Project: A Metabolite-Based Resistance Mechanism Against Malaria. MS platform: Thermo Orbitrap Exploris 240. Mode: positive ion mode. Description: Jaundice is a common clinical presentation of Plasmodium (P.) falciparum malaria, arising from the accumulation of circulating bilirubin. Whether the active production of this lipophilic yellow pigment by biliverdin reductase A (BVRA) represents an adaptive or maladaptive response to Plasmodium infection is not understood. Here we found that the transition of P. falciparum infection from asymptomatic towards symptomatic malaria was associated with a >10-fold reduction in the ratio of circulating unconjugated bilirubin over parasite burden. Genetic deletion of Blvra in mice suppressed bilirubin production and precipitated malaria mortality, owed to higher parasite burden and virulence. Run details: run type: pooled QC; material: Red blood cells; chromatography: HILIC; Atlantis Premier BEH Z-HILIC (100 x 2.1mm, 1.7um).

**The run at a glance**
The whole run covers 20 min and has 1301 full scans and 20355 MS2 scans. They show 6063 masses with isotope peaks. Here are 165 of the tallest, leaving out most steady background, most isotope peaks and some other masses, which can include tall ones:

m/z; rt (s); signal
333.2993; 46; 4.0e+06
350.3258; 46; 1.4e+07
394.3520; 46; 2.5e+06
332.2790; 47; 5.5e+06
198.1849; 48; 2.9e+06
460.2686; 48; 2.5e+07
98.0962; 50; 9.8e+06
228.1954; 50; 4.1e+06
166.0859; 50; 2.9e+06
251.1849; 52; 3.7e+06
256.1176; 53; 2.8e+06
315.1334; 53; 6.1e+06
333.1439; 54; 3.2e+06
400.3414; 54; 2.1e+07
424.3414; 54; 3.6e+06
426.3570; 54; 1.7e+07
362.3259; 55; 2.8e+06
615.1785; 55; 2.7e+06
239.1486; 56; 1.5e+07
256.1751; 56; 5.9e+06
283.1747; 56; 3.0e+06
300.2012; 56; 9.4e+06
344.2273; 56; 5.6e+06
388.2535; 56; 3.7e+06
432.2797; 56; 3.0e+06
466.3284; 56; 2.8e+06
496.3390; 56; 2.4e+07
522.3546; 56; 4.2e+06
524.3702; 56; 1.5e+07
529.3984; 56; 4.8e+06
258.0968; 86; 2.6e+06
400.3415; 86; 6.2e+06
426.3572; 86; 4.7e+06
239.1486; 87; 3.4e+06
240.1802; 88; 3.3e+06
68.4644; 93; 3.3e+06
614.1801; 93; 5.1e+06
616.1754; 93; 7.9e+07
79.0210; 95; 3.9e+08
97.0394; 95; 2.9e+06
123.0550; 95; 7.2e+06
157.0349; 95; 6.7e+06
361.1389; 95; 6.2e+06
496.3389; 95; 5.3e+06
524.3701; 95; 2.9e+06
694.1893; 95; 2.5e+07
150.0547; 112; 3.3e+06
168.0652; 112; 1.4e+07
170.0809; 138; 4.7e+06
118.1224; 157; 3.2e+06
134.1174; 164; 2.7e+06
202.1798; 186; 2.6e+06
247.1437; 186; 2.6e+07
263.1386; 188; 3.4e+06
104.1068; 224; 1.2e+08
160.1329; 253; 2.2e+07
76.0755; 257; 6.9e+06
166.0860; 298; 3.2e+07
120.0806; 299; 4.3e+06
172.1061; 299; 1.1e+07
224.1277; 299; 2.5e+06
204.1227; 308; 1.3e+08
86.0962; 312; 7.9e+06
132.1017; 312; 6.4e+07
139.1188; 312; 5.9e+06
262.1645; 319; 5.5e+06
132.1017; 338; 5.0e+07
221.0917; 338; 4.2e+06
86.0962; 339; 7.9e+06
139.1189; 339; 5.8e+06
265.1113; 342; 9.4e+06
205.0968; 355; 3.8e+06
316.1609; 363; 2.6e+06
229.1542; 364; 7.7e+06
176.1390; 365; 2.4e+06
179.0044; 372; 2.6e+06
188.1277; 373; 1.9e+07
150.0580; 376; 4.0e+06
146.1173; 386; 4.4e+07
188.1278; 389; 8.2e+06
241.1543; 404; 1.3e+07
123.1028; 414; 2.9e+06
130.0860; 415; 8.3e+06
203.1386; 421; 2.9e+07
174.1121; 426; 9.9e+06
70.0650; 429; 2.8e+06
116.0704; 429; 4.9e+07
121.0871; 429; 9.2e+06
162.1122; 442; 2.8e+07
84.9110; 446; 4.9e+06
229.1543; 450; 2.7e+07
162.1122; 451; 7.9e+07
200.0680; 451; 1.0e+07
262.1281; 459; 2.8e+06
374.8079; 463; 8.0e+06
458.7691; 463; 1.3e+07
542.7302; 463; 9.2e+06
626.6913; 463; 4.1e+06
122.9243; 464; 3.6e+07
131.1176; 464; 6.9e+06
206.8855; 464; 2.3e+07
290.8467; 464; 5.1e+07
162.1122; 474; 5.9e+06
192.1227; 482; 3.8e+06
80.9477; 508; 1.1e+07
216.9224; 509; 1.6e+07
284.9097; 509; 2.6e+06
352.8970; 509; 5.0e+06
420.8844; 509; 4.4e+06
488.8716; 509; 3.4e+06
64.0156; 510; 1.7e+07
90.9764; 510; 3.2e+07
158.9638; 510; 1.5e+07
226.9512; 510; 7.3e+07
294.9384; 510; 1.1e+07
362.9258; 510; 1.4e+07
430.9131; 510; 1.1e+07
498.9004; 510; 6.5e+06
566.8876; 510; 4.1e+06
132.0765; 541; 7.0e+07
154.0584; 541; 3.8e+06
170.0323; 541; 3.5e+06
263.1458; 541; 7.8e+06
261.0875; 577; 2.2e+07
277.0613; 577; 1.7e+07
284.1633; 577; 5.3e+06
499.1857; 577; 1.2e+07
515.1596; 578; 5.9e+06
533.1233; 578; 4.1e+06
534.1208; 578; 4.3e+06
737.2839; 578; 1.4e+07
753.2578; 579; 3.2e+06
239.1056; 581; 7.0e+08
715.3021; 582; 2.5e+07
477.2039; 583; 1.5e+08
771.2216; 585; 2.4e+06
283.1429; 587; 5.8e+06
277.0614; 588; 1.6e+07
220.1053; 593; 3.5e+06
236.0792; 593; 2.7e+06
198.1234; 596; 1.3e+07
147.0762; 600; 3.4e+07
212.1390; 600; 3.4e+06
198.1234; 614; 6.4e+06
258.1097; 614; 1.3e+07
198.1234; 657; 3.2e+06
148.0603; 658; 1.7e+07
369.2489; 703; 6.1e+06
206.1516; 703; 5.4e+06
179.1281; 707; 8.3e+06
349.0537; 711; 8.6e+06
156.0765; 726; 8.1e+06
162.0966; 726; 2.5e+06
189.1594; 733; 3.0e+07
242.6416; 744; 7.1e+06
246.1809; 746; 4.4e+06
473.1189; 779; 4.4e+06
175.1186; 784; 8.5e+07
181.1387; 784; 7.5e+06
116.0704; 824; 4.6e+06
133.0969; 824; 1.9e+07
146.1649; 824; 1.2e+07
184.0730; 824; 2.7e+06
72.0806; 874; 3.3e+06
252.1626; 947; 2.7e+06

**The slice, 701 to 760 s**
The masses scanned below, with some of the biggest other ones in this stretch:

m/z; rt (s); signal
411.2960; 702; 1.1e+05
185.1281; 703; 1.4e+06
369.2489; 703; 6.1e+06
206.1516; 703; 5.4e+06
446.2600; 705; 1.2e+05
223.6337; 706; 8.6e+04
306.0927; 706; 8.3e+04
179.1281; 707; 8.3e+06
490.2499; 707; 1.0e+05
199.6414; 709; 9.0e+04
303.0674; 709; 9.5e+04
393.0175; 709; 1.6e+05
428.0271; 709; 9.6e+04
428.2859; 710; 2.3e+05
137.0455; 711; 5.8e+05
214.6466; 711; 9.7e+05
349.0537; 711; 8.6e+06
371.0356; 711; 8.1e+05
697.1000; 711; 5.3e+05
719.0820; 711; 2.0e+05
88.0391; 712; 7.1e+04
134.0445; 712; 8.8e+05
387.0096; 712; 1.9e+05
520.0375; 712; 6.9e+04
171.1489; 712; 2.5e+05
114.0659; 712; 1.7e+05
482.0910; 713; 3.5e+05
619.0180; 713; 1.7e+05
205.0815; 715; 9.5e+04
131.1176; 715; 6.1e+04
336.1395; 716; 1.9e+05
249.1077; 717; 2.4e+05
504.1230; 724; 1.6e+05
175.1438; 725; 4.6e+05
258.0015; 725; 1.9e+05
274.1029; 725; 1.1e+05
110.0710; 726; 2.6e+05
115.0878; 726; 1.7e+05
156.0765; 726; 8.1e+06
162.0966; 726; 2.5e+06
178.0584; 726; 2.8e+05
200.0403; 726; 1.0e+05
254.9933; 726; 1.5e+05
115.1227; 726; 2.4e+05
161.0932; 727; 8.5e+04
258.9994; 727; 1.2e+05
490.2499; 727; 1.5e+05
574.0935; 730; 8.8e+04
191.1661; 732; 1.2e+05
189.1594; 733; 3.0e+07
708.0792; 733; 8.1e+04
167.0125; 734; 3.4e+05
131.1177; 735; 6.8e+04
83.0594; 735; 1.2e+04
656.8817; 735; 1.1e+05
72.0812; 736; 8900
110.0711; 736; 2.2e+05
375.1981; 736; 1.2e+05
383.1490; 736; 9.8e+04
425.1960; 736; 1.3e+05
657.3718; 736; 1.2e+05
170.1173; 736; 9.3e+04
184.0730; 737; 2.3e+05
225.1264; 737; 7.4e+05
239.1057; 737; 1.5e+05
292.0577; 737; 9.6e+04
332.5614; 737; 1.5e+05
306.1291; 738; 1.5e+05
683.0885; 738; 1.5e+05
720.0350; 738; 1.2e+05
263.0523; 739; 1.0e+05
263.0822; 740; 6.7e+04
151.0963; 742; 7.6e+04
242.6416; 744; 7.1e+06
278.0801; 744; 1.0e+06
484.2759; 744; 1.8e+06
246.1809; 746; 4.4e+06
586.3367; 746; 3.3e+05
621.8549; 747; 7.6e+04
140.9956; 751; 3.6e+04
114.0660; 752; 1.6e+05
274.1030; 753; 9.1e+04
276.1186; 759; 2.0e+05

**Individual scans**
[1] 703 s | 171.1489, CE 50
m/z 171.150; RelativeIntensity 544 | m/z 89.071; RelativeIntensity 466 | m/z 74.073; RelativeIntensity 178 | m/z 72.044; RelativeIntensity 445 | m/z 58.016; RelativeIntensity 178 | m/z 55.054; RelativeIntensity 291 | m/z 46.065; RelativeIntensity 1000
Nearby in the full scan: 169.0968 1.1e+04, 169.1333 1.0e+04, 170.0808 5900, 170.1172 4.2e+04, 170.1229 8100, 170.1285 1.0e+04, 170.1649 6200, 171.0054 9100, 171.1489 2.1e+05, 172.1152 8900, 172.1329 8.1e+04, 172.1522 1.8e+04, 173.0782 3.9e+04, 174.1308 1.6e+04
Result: Likely 3-Cyclohexyl-1,1-dimethylurea, CN(C)C(=O)NC1CCCCC1 (C9H18N2O, [M+H]+).
Possible structures for C9H18N2O [M+H]+ (probability): 3-Cyclohexyl-1,1-dimethylurea, CN(C)C(=O)NC1CCCCC1, p=90%; something else, p=10%
Fragment ions: m/z 46.065 C2H8N+; m/z 55.054 C4H7+; m/z 72.044 C3H6NO+ (C6H13N lost); m/z 89.071 C3H9N2O+ (C6H10 lost); m/z 171.150 precursor

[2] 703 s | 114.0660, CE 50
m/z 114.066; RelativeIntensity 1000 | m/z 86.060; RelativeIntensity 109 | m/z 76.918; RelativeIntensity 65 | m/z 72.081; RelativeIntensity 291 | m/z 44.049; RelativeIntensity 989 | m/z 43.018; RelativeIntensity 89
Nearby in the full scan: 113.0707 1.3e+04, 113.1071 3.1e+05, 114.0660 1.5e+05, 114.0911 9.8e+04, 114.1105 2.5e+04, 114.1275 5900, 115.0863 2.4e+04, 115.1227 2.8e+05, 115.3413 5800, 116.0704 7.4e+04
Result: Likely Creatinine, CN1CC(=O)NC1=N (C4H7N3O, [M+H]+).
Possible structures for C4H7N3O [M+H]+ (probability): Creatinine, CN1CC(=O)NC1=N, p=87%; something else, p=13%
Fragment ions: m/z 43.018 C2H3O+ (C2H5N3 lost); m/z 44.049 C2H6N+ (C2H2N2O lost); m/z 114.066 precursor

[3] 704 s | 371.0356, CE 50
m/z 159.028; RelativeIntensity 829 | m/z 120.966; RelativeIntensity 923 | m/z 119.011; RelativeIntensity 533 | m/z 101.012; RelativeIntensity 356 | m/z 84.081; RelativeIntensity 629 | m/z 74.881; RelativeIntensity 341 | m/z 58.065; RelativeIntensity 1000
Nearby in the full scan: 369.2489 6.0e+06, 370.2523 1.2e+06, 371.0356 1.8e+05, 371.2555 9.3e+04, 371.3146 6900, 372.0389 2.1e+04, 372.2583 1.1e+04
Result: [M+Na]+ of C10H13N4O8P; best candidate, uncertain: Inosine-5'-monophosphate, O=c1nc[nH]c2c1ncn2C1OC(COP(=O)(O)O)C(O)C1O.
Possible structures for C10H13N4O8P [M+Na]+ (probability): Inosine-5'-monophosphate, O=c1nc[nH]c2c1ncn2C1OC(COP(=O)(O)O)C(O)C1O, p=51%; Inosine 2'-phosphate, O=c1nc[nH]c2c1ncn2C1OC(CO)C(O)C1OP(=O)(O)O, p=6%; O=P(O)(O)OCC1OC(Oc2ncnc3nc[nH]c23)C(O)C1O, p=4%; inosine 3'-monophosphate, O=P(O)(O)OC1C(CO)OC(n2cnc3c(O)ncnc32)C1O, p=3%; something else, p=36%
Fragment ions: m/z 58.065 C3H8N+; m/z 84.081 C5H10N+

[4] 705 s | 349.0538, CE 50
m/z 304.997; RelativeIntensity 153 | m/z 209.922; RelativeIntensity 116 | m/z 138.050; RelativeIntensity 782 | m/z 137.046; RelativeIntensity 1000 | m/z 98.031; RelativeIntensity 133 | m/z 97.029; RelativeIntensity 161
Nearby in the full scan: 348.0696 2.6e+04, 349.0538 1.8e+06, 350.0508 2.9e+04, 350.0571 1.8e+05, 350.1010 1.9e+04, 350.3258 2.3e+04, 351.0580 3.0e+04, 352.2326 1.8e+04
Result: Comes out with scan 3, and the two masses fit one molecule, C10H13N4O8P, as [M+Na]+ there and [M+H]+ here. [M+H]+ of C10H13N4O8P; a weak lead is Inosine-5'-monophosphate, O=c1nc[nH]c2c1ncn2C1OC(COP(=O)(O)O)C(O)C1O or something close to it.
Possible structures for C10H13N4O8P [M+H]+ (probability): Inosine-5'-monophosphate, O=c1nc[nH]c2c1ncn2C1OC(COP(=O)(O)O)C(O)C1O, p=30%; Inosine 2'-phosphate, O=c1nc[nH]c2c1ncn2C1OC(CO)C(O)C1OP(=O)(O)O, p=5%; inosine 3'-monophosphate, O=P(O)(O)OC1C(CO)OC(n2cnc3c(O)ncnc32)C1O, p=3%; O=P(O)(O)OCC1OC(Oc2ncnc3nc[nH]c23)C(O)C1O, p=3%; something else, p=59%
Fragment ions: m/z 97.029 C5H5O2+; m/z 137.046 C5H5N4O+

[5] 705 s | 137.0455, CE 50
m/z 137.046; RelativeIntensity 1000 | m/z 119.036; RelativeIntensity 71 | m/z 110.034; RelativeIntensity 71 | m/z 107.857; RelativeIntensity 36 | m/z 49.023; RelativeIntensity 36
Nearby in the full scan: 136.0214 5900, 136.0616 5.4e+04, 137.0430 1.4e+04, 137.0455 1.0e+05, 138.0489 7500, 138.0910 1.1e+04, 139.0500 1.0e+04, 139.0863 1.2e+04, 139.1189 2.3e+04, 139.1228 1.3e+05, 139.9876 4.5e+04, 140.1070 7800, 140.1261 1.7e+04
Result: Best ion formula, uncertain: C5H5N4O+. Possibly formed in the source.

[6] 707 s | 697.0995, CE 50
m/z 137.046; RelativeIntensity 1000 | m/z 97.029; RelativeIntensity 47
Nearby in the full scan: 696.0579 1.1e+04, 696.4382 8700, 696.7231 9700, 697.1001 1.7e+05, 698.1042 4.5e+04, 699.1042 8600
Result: [2M+H]+ of C10H13N4O8P; probably Inosine-5'-monophosphate, O=c1nc[nH]c2c1ncn2C1OC(COP(=O)(O)O)C(O)C1O or a near isomer. This ion alone may not settle the call.
Fragment ions: m/z 97.029 C5H5O2+; m/z 137.046 C5H5N4O+

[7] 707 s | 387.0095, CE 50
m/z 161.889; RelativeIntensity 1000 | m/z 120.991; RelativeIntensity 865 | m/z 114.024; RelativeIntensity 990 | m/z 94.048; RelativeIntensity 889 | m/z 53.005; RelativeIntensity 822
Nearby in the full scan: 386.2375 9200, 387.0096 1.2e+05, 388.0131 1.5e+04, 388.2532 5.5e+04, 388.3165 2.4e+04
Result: Appears at about the same time as scan 3, and together they fit one molecule, C10H13N4O8P, as [M+Na]+ there and [M+K]+ here. So this ion is probably C10H13KN4O8P+.

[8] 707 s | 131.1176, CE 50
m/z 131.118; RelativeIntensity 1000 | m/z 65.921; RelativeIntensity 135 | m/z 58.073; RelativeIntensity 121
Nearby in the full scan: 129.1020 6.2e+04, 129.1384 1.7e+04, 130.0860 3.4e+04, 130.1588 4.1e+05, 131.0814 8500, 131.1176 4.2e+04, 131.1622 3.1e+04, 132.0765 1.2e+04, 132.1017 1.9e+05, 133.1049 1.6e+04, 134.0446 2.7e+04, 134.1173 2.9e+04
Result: Composition C6H15N2O+; not identified further. This scan alone may not settle the call.

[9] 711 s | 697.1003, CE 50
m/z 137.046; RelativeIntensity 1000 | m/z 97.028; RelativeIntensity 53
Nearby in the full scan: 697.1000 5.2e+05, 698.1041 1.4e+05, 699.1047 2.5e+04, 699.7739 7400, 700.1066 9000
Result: Composition C20H27N8O16P2+; not identified further.
Fragment ions: m/z 97.028 C5H5O2+; m/z 137.046 C5H5N4O+

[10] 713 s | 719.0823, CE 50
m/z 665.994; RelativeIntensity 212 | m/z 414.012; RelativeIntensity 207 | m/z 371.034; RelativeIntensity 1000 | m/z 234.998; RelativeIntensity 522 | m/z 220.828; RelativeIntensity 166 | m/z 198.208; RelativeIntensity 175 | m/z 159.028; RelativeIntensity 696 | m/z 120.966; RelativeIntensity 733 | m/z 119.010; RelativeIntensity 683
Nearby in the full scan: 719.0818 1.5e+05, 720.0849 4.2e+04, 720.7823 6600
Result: Elutes with scan 6, and the two masses fit one molecule, C10H13N4O8P, as [2M+H]+ there and [2M+Na]+ here. So this ion is probably C20H26N8NaO16P2+.
Fragment ions: m/z 119.010 C5H4NaO2+

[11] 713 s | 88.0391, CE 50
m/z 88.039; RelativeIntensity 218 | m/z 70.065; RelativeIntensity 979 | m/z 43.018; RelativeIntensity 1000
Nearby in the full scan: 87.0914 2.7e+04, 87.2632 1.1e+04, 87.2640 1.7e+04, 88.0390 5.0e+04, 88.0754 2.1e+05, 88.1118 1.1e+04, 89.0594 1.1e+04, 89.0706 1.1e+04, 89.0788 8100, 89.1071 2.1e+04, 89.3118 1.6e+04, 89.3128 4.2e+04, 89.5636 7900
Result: Composition C3H6NO2+; not identified further. Possibly formed in the source.
Fragment ions: m/z 43.018 C2H3O+ (CH3NO lost); m/z 88.039 precursor

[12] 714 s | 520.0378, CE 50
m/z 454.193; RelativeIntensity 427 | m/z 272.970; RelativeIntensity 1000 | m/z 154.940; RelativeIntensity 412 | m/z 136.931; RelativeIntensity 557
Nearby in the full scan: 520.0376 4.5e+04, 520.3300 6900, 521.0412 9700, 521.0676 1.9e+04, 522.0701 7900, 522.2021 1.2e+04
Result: Reads as inorganic or metal-containing ion.

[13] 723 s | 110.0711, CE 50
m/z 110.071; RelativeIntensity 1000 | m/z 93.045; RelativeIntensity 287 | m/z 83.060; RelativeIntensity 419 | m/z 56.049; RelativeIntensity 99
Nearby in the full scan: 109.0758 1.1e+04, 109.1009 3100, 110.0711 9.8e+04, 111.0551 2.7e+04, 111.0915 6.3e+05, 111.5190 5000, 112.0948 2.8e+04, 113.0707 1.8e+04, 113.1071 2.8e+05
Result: Composition C5H8N3+; not identified further. Possibly formed in the source.
Fragment ions: m/z 56.049 C3H6N+ (C2H2N2 lost); m/z 83.060 C4H7N2+ (HCN lost); m/z 93.045 C5H5N2+ (NH3 lost); m/z 110.071 precursor

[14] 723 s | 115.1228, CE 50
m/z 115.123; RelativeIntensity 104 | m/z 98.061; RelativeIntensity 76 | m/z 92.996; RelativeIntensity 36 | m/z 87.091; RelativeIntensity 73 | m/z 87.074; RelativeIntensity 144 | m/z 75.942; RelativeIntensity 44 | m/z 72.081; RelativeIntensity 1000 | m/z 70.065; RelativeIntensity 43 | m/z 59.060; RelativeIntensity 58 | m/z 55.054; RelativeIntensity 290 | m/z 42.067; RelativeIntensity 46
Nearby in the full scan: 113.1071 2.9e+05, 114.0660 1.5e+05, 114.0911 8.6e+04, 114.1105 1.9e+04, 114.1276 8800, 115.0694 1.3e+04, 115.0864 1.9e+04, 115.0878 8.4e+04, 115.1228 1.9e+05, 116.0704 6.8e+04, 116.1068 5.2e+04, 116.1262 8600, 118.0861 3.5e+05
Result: C6H15N2+; most likely C6H14N2 as [M+H]+. No structure assigned.
Possible structures for C6H14N2 [M+H]+ (probability): 2,4,5-trimethylimidazolidine, CC1NC(C)C(C)N1, p=5%; 2-methyl-1,3-diazepane, CC1NCCCCN1, p=4%; N'-ethenylbutane-1,4-diamine, C=CNCCCCN, p=4%; 2-(aziridin-1-yl)-2-methylpropan-1-amine, CC(C)(CN)N1CC1, p=3%; something else, p=84%
Fragment ions: m/z 55.054 C4H7+ (C2H8N2 lost); m/z 59.060 C2H7N2+ (C4H8 lost); m/z 70.065 C4H8N+ (C2H7N lost); m/z 72.081 C4H10N+ (C2H5N lost); m/z 87.091 C4H11N2+ (C2H4 lost); m/z 115.123 precursor

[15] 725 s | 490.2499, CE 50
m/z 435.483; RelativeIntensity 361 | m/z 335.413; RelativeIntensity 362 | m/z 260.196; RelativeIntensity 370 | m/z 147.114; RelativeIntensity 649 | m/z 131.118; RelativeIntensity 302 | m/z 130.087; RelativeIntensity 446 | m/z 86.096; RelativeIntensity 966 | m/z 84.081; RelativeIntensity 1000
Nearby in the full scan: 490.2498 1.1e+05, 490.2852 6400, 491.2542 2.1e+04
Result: C20H36N5O9+; most likely C20H35N5O9 as [M+H]+. No structure assigned.
Fragment ions: m/z 84.081 C5H10N+; m/z 86.096 C5H12N+; m/z 130.087 C6H12NO2+; m/z 131.118 C6H15N2O+; m/z 147.114 C6H15N2O2+; m/z 260.196 C12H26N3O3+

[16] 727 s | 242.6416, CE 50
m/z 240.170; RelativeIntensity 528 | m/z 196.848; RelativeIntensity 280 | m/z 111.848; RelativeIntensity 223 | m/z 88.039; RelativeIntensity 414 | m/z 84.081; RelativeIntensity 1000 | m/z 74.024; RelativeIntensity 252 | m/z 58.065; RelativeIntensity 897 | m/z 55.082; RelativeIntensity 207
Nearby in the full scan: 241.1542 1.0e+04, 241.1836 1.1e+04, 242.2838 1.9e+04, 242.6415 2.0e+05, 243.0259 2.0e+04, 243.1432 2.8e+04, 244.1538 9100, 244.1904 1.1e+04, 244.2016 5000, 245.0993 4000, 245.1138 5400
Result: No confident formula. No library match.

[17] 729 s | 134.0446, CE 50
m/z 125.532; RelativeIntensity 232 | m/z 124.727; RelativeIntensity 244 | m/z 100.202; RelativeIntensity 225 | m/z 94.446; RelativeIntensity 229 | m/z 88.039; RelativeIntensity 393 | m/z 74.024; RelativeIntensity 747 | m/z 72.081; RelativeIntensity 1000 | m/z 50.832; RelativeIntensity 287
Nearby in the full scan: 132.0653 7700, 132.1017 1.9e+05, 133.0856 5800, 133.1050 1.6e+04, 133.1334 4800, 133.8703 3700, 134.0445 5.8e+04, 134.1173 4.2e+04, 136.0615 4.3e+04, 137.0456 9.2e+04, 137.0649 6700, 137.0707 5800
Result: Likely Aspartic acid, NC(CC(=O)O)C(=O)O (C4H7NO4, [M+H]+). Much of the strong signal is not assigned to this ion.

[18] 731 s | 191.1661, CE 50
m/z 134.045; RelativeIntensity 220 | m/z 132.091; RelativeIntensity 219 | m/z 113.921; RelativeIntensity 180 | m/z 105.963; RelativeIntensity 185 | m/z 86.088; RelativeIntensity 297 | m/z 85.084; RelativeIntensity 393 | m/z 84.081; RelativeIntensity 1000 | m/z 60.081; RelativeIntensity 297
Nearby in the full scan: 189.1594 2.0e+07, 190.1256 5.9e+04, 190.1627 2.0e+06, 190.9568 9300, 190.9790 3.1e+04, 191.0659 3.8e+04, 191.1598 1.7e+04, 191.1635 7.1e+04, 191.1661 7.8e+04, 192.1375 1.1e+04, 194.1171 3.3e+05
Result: Best ion formula, uncertain: C9H21N2O2+. The selected precursor is its M+2 isotope peak. The spectrum may be mixed.

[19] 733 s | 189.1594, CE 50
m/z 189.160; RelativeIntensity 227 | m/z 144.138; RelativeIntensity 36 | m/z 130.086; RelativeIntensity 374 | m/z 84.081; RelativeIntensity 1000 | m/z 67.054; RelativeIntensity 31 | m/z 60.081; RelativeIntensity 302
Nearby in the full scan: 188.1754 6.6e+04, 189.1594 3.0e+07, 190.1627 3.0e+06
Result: Composition C9H21N2O2+; not identified further.
Fragment ions: m/z 60.081 C3H10N+; m/z 84.081 C5H10N+; m/z 130.086 C6H12NO2+ (C3H9N lost); m/z 189.160 precursor

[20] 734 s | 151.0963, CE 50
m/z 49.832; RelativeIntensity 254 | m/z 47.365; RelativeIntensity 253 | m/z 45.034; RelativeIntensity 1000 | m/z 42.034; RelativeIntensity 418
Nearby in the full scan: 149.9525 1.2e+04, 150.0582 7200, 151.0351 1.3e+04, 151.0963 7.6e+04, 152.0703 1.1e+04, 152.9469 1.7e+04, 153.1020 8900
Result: [M+H]+ of C6H14O4; a weak lead is Triethylene glycol, OCCOCCOCCO or something close to it.
Possible structures for C6H14O4 [M+H]+ (probability): Triethylene glycol, OCCOCCOCCO, p=45%; something else, p=55%
Fragment ions: m/z 45.034 C2H5O+

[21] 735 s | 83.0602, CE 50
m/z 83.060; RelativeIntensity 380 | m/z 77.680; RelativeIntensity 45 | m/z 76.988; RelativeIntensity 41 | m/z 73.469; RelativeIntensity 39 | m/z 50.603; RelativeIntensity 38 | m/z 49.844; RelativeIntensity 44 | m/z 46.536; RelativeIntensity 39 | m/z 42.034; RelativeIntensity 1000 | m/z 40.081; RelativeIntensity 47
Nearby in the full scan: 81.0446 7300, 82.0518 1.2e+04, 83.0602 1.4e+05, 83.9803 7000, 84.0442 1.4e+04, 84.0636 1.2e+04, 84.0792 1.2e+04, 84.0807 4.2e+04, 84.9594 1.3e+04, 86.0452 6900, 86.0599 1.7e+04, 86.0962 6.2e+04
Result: Composition C4H7N2+; not identified further. This scan alone may not settle the call.
Fragment ions: m/z 42.034 C2H4N+ (C2H3N lost); m/z 83.060 precursor

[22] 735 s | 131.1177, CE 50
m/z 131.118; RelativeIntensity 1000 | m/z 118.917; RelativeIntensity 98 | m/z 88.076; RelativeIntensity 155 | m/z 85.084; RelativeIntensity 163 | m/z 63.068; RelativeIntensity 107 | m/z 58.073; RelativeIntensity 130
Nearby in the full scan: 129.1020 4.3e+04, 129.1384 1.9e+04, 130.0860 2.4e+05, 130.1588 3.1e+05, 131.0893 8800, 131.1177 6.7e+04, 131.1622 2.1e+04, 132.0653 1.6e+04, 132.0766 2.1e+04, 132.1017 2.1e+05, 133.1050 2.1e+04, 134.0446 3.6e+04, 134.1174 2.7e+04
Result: Best ion formula, uncertain: C6H15N2O+.

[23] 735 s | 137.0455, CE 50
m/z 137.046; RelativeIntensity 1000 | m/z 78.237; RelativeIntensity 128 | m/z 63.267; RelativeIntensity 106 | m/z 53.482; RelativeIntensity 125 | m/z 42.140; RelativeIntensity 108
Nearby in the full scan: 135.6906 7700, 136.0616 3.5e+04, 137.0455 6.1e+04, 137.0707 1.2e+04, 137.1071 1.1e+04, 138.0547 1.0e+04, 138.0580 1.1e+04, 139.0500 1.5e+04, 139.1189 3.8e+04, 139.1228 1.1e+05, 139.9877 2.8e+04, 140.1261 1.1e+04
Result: This mass peaks at the same time as that of scan 6, which has this ion among its fragments, so it may be a piece broken off in the ion source. Without that clue: Composition C5H5N4O+; not identified further. This scan alone may not settle the call.

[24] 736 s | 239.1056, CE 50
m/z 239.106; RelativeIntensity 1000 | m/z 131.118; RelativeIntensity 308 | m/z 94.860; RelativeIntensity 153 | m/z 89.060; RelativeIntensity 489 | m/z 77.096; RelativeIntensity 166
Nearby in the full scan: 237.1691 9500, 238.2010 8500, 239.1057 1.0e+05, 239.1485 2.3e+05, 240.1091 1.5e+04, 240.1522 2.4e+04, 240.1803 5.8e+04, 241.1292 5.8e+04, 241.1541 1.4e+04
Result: Best ion formula, uncertain: C8H19N2O4S+. The spectrum may be mixed.
Possible structures for C8H18N2O4S [M+H]+ (probability): 4-(2-Hydroxyethyl)-1-piperazineethanesulfonic acid, O=S(=O)(O)CCN1CCN(CCO)CC1, p=43%; something else, p=57%
Fragment ions: m/z 89.060 C4H9O2+; m/z 131.118 C6H15N2O+; m/z 239.106 precursor

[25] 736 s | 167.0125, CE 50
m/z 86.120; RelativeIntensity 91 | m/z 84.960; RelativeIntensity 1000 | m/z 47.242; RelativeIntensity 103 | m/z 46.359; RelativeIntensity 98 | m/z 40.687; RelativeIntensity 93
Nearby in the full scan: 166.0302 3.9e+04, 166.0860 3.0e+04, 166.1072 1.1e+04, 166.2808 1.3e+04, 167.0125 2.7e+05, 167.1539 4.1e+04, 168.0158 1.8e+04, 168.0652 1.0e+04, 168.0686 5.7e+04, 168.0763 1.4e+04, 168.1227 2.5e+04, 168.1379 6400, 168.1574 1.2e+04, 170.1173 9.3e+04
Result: Probably not a sample metabolite as such: calcium adduct ion, CaC5H7N2O2+. This scan alone may not settle the call.

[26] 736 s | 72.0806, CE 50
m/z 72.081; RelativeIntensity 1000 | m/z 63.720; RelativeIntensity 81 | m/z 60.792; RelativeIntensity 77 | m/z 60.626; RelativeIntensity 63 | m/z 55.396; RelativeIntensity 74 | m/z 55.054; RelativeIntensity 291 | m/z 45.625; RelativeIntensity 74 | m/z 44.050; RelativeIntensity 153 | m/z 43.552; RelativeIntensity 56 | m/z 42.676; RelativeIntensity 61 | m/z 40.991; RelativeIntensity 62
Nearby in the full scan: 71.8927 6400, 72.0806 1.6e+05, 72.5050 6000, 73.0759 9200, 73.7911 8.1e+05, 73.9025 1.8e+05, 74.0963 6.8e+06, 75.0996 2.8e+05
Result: C4H10N+; most likely C4H9N as [M+H]+. No structure assigned.

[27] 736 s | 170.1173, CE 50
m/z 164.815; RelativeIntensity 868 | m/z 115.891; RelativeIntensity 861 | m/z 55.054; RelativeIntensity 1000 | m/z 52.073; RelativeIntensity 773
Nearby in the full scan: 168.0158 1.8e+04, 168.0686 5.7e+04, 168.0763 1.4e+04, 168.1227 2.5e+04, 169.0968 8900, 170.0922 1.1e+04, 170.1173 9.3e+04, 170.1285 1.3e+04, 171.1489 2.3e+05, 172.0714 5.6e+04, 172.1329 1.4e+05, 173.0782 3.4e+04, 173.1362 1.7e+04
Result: Composition C9H16NO2+; not identified further. Much of the strong signal is not assigned to this ion.

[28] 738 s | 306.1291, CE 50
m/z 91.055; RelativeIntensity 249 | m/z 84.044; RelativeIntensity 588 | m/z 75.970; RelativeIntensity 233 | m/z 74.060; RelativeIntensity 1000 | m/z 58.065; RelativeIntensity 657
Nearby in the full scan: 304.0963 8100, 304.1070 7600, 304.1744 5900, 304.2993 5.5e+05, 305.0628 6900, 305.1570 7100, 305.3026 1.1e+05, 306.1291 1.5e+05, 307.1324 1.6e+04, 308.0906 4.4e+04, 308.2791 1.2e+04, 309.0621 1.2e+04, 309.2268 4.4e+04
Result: C11H20N3O7+; most likely C11H19N3O7 as [M+H]+. No structure assigned.
Fragment ions: m/z 58.065 C3H8N+; m/z 74.060 C3H8NO+; m/z 84.044 C4H6NO+; m/z 91.055 C7H7+

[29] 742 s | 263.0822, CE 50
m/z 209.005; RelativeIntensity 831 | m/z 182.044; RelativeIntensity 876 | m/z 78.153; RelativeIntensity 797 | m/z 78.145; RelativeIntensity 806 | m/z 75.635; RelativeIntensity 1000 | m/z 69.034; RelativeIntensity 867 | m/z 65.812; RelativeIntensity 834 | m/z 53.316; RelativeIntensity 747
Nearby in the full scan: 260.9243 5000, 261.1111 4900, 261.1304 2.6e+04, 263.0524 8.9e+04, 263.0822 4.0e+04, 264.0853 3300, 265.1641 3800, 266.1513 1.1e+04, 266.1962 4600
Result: Best ion formula, uncertain: C8H20KN2O3S+. This ion alone may not settle the call. Much of the strong signal is not assigned to this ion. The spectrum may be mixed.

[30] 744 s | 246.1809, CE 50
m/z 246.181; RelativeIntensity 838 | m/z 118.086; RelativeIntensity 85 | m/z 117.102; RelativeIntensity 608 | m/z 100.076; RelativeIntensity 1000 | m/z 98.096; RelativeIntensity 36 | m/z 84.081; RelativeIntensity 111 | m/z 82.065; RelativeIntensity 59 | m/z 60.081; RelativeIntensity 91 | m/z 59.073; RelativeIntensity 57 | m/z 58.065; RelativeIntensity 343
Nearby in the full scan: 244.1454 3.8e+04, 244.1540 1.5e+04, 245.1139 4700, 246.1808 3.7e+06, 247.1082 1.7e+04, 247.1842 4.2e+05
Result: C11H24N3O3+; most likely C11H24N3O3 as [M]+. No structure assigned. Likely class: Carboxylic acids and derivatives.
Possible structures for C11H24N3O3 [M]+ (probability): C[N+](C)(C)CC(=O)NCCCCC(N)C(=O)O, p=22%; C[N+](C)(C)CC(=O)NC(CCCCN)C(=O)O (in silico), p=12%; something else, p=66%
Fragment ions: m/z 58.065 C3H8N+; m/z 60.081 C3H10N+; m/z 82.065 C5H8N+; m/z 84.081 C5H10N+; m/z 100.076 C5H10NO+; m/z 117.102 C5H13N2O+; m/z 118.086 C5H12NO2+; m/z 246.181 precursor

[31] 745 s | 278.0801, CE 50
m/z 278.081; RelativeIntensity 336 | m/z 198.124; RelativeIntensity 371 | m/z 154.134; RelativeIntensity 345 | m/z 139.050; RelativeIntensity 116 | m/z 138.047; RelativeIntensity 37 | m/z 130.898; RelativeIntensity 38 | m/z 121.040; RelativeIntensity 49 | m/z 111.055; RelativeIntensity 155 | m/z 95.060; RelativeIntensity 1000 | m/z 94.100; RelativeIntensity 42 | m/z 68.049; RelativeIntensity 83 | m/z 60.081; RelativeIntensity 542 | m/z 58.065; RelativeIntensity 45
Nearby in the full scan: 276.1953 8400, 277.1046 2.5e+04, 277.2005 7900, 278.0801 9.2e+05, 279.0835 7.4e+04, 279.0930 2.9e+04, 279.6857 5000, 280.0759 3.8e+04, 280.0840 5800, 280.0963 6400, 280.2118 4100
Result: C9H16N3O5S+; most likely C9H16N3O5S as [M]+. No structure assigned.
Possible structures (probability): C[N+](C)(C)C(Cc1cnc(S(=O)(=O)O)[nH]1)C(=O)[O-] as [M]+, p=15%; C[N+](C)(C)C(Cc1cn(S(=O)(=O)O)cn1)C(=O)O as [M]+ (in silico), p=9%; something else, p=76%
Fragment ions: m/z 58.065 C3H8N+; m/z 60.081 C3H10N+; m/z 68.049 C4H6N+; m/z 95.060 C5H7N2+; m/z 111.055 C5H7N2O+; m/z 121.040 C6H5N2O+; m/z 139.050 C6H7N2O2+; m/z 154.134 C8H16N3+; m/z 198.124 C9H16N3O2+ (SO3 lost); m/z 278.081 precursor

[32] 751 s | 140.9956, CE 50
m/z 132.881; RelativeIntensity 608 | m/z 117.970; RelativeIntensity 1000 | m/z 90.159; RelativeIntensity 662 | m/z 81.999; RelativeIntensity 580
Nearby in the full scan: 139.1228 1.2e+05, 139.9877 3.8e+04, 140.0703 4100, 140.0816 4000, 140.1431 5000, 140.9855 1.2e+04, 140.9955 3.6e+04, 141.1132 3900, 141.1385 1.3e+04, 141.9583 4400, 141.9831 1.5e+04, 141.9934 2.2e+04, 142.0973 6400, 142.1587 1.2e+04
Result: Reads as inorganic or metal-containing ion. This scan alone may not settle the call. The spectrum may be mixed.

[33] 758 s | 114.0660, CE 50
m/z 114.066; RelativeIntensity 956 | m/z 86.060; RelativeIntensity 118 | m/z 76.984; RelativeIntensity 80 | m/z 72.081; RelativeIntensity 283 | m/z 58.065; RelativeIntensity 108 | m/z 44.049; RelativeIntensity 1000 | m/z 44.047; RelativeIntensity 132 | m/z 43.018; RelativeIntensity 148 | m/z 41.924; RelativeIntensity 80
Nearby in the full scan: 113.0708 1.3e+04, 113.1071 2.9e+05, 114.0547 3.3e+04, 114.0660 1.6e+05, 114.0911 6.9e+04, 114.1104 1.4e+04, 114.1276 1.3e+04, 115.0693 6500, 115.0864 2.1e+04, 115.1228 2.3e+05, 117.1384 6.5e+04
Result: C4H8N3O+; most likely C4H7N3O as [M+H]+. No structure assigned.
Possible structures for C4H7N3O [M+H]+ (probability): Creatinine, CN1CC(=O)NC1=N, p=19%; 4-methyl-5,6-dihydro-1,2,4-triazin-3-one, CN1CCN=NC1=O, p=3%; something else, p=78%
Fragment ions: m/z 43.018 C2H3O+ (C2H5N3 lost); m/z 44.049 C2H6N+ (C2H2N2O lost); m/z 58.065 C3H8N+ (CN2O lost); m/z 114.066 precursor

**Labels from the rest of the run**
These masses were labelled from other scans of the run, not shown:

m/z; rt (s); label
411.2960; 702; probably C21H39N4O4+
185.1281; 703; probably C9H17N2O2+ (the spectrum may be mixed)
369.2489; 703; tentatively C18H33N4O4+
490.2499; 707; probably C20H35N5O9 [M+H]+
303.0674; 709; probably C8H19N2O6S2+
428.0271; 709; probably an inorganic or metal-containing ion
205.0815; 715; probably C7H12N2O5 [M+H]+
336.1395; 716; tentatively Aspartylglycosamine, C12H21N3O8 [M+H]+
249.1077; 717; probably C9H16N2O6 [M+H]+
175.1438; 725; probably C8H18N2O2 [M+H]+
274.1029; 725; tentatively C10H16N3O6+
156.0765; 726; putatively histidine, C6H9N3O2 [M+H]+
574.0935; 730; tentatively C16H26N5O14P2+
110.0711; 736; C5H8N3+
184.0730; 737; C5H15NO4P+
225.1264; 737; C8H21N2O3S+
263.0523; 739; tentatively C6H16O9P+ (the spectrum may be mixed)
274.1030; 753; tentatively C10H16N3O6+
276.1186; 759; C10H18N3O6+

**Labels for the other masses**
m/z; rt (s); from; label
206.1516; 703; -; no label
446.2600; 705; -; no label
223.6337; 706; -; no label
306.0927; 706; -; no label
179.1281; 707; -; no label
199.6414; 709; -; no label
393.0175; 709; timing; probably [M+2Na-H]+ of the molecule that gives 371.0356 (tentatively Inosine-5'-monophosphate)
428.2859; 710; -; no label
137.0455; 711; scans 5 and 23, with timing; C5H5N4O+, probably an in-source fragment of the molecule that gives 697.1000 (likely Inosine-5'-monophosphate or an isomer)
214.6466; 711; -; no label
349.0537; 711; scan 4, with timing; probably [M+H]+ of the molecule that gives 697.1000 (likely Inosine-5'-monophosphate or an isomer)
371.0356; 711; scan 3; tentatively Inosine-5'-monophosphate, C10H13N4O8P [M+Na]+
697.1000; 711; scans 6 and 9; likely Inosine-5'-monophosphate or an isomer, C10H13N4O8P [2M+H]+
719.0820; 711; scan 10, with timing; probably [2M+Na]+ of the molecule that gives 697.1000 (likely Inosine-5'-monophosphate or an isomer)
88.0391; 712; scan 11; C3H6NO2+
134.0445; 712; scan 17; likely Aspartic acid, C4H7NO4 [M+H]+ (the spectrum may be mixed)
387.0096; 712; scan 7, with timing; probably [M+K]+ of the molecule that gives 371.0356 (tentatively Inosine-5'-monophosphate)
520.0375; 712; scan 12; probably an inorganic or metal-containing ion
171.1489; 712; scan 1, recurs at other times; likely 3-Cyclohexyl-1,1-dimethylurea, C9H18N2O [M+H]+ (perhaps background, or a peak's tail)
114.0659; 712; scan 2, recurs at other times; likely Creatinine, C4H7N3O [M+H]+ (perhaps background, or a peak's tail)
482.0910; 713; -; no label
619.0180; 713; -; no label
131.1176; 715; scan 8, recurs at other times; probably C6H15N2O+ (perhaps background, or a peak's tail)
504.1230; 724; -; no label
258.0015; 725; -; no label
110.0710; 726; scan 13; C5H8N3+
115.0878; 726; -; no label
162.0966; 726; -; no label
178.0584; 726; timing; probably [M+Na]+ of the molecule that gives 156.0765 (putatively histidine)
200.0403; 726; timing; probably [M+2Na-H]+ of the molecule that gives 156.0765 (putatively histidine)
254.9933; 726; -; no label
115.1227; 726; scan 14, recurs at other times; probably C6H14N2 [M+H]+ (perhaps background, or a peak's tail)
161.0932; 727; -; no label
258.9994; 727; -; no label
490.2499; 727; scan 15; probably C20H35N5O9 [M+H]+
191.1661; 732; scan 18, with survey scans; probably an isotope peak of 189.1594
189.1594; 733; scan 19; C9H21N2O2+
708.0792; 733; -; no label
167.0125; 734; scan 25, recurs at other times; probably a calcium adduct ion (perhaps background, or a peak's tail)
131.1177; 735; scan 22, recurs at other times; tentatively C6H15N2O+ (perhaps background, or a peak's tail)
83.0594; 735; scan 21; probably C4H7N2+
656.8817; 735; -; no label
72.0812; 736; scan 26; probably C4H9N [M+H]+
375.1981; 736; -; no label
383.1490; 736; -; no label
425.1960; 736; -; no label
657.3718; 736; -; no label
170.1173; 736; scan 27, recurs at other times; probably C9H16NO2+ (the spectrum may be mixed) (perhaps background, or a peak's tail)
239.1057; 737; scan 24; tentatively C8H19N2O4S+ (the spectrum may be mixed)
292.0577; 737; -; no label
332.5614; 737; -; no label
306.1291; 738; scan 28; probably C11H19N3O7 [M+H]+
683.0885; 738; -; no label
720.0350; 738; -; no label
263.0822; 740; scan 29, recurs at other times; tentatively C8H20KN2O3S+ (the spectrum may be mixed) (perhaps background, or a peak's tail)
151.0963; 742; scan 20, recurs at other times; tentatively Triethylene glycol or an isomer, C6H14O4 [M+H]+, usually a lab contaminant (perhaps background, or a peak's tail)
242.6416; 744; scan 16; no label
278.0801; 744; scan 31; probably C9H16N3O5S [M]+
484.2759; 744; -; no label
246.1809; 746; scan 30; probably C11H24N3O3 [M]+
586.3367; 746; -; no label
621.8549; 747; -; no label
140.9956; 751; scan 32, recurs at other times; probably an inorganic or metal-containing ion (perhaps background, or a peak's tail)
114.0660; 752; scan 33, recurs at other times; probably C4H7N3O [M+H]+ (perhaps background, or a peak's tail)

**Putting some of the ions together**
- At 711 s, 4 masses probably come from one molecule, likely Inosine-5'-monophosphate or an isomer (C10H13N4O8P): 697.1000 [2M+H]+, 349.0537 [M+H]+, 719.0820 [2M+Na]+ and 137.0455 fragment.
- At 711 s, 3 masses probably come from one molecule, tentatively Inosine-5'-monophosphate (C10H13N4O8P): 371.0356 [M+Na]+, 387.0096 [M+K]+ and 393.0175 [M+2Na-H]+.
- At 726 s, 3 masses probably come from one molecule, putatively histidine (C6H9N3O2): 156.0765 [M+H]+, 178.0584 [M+Na]+ and 200.0403 [M+2Na-H]+.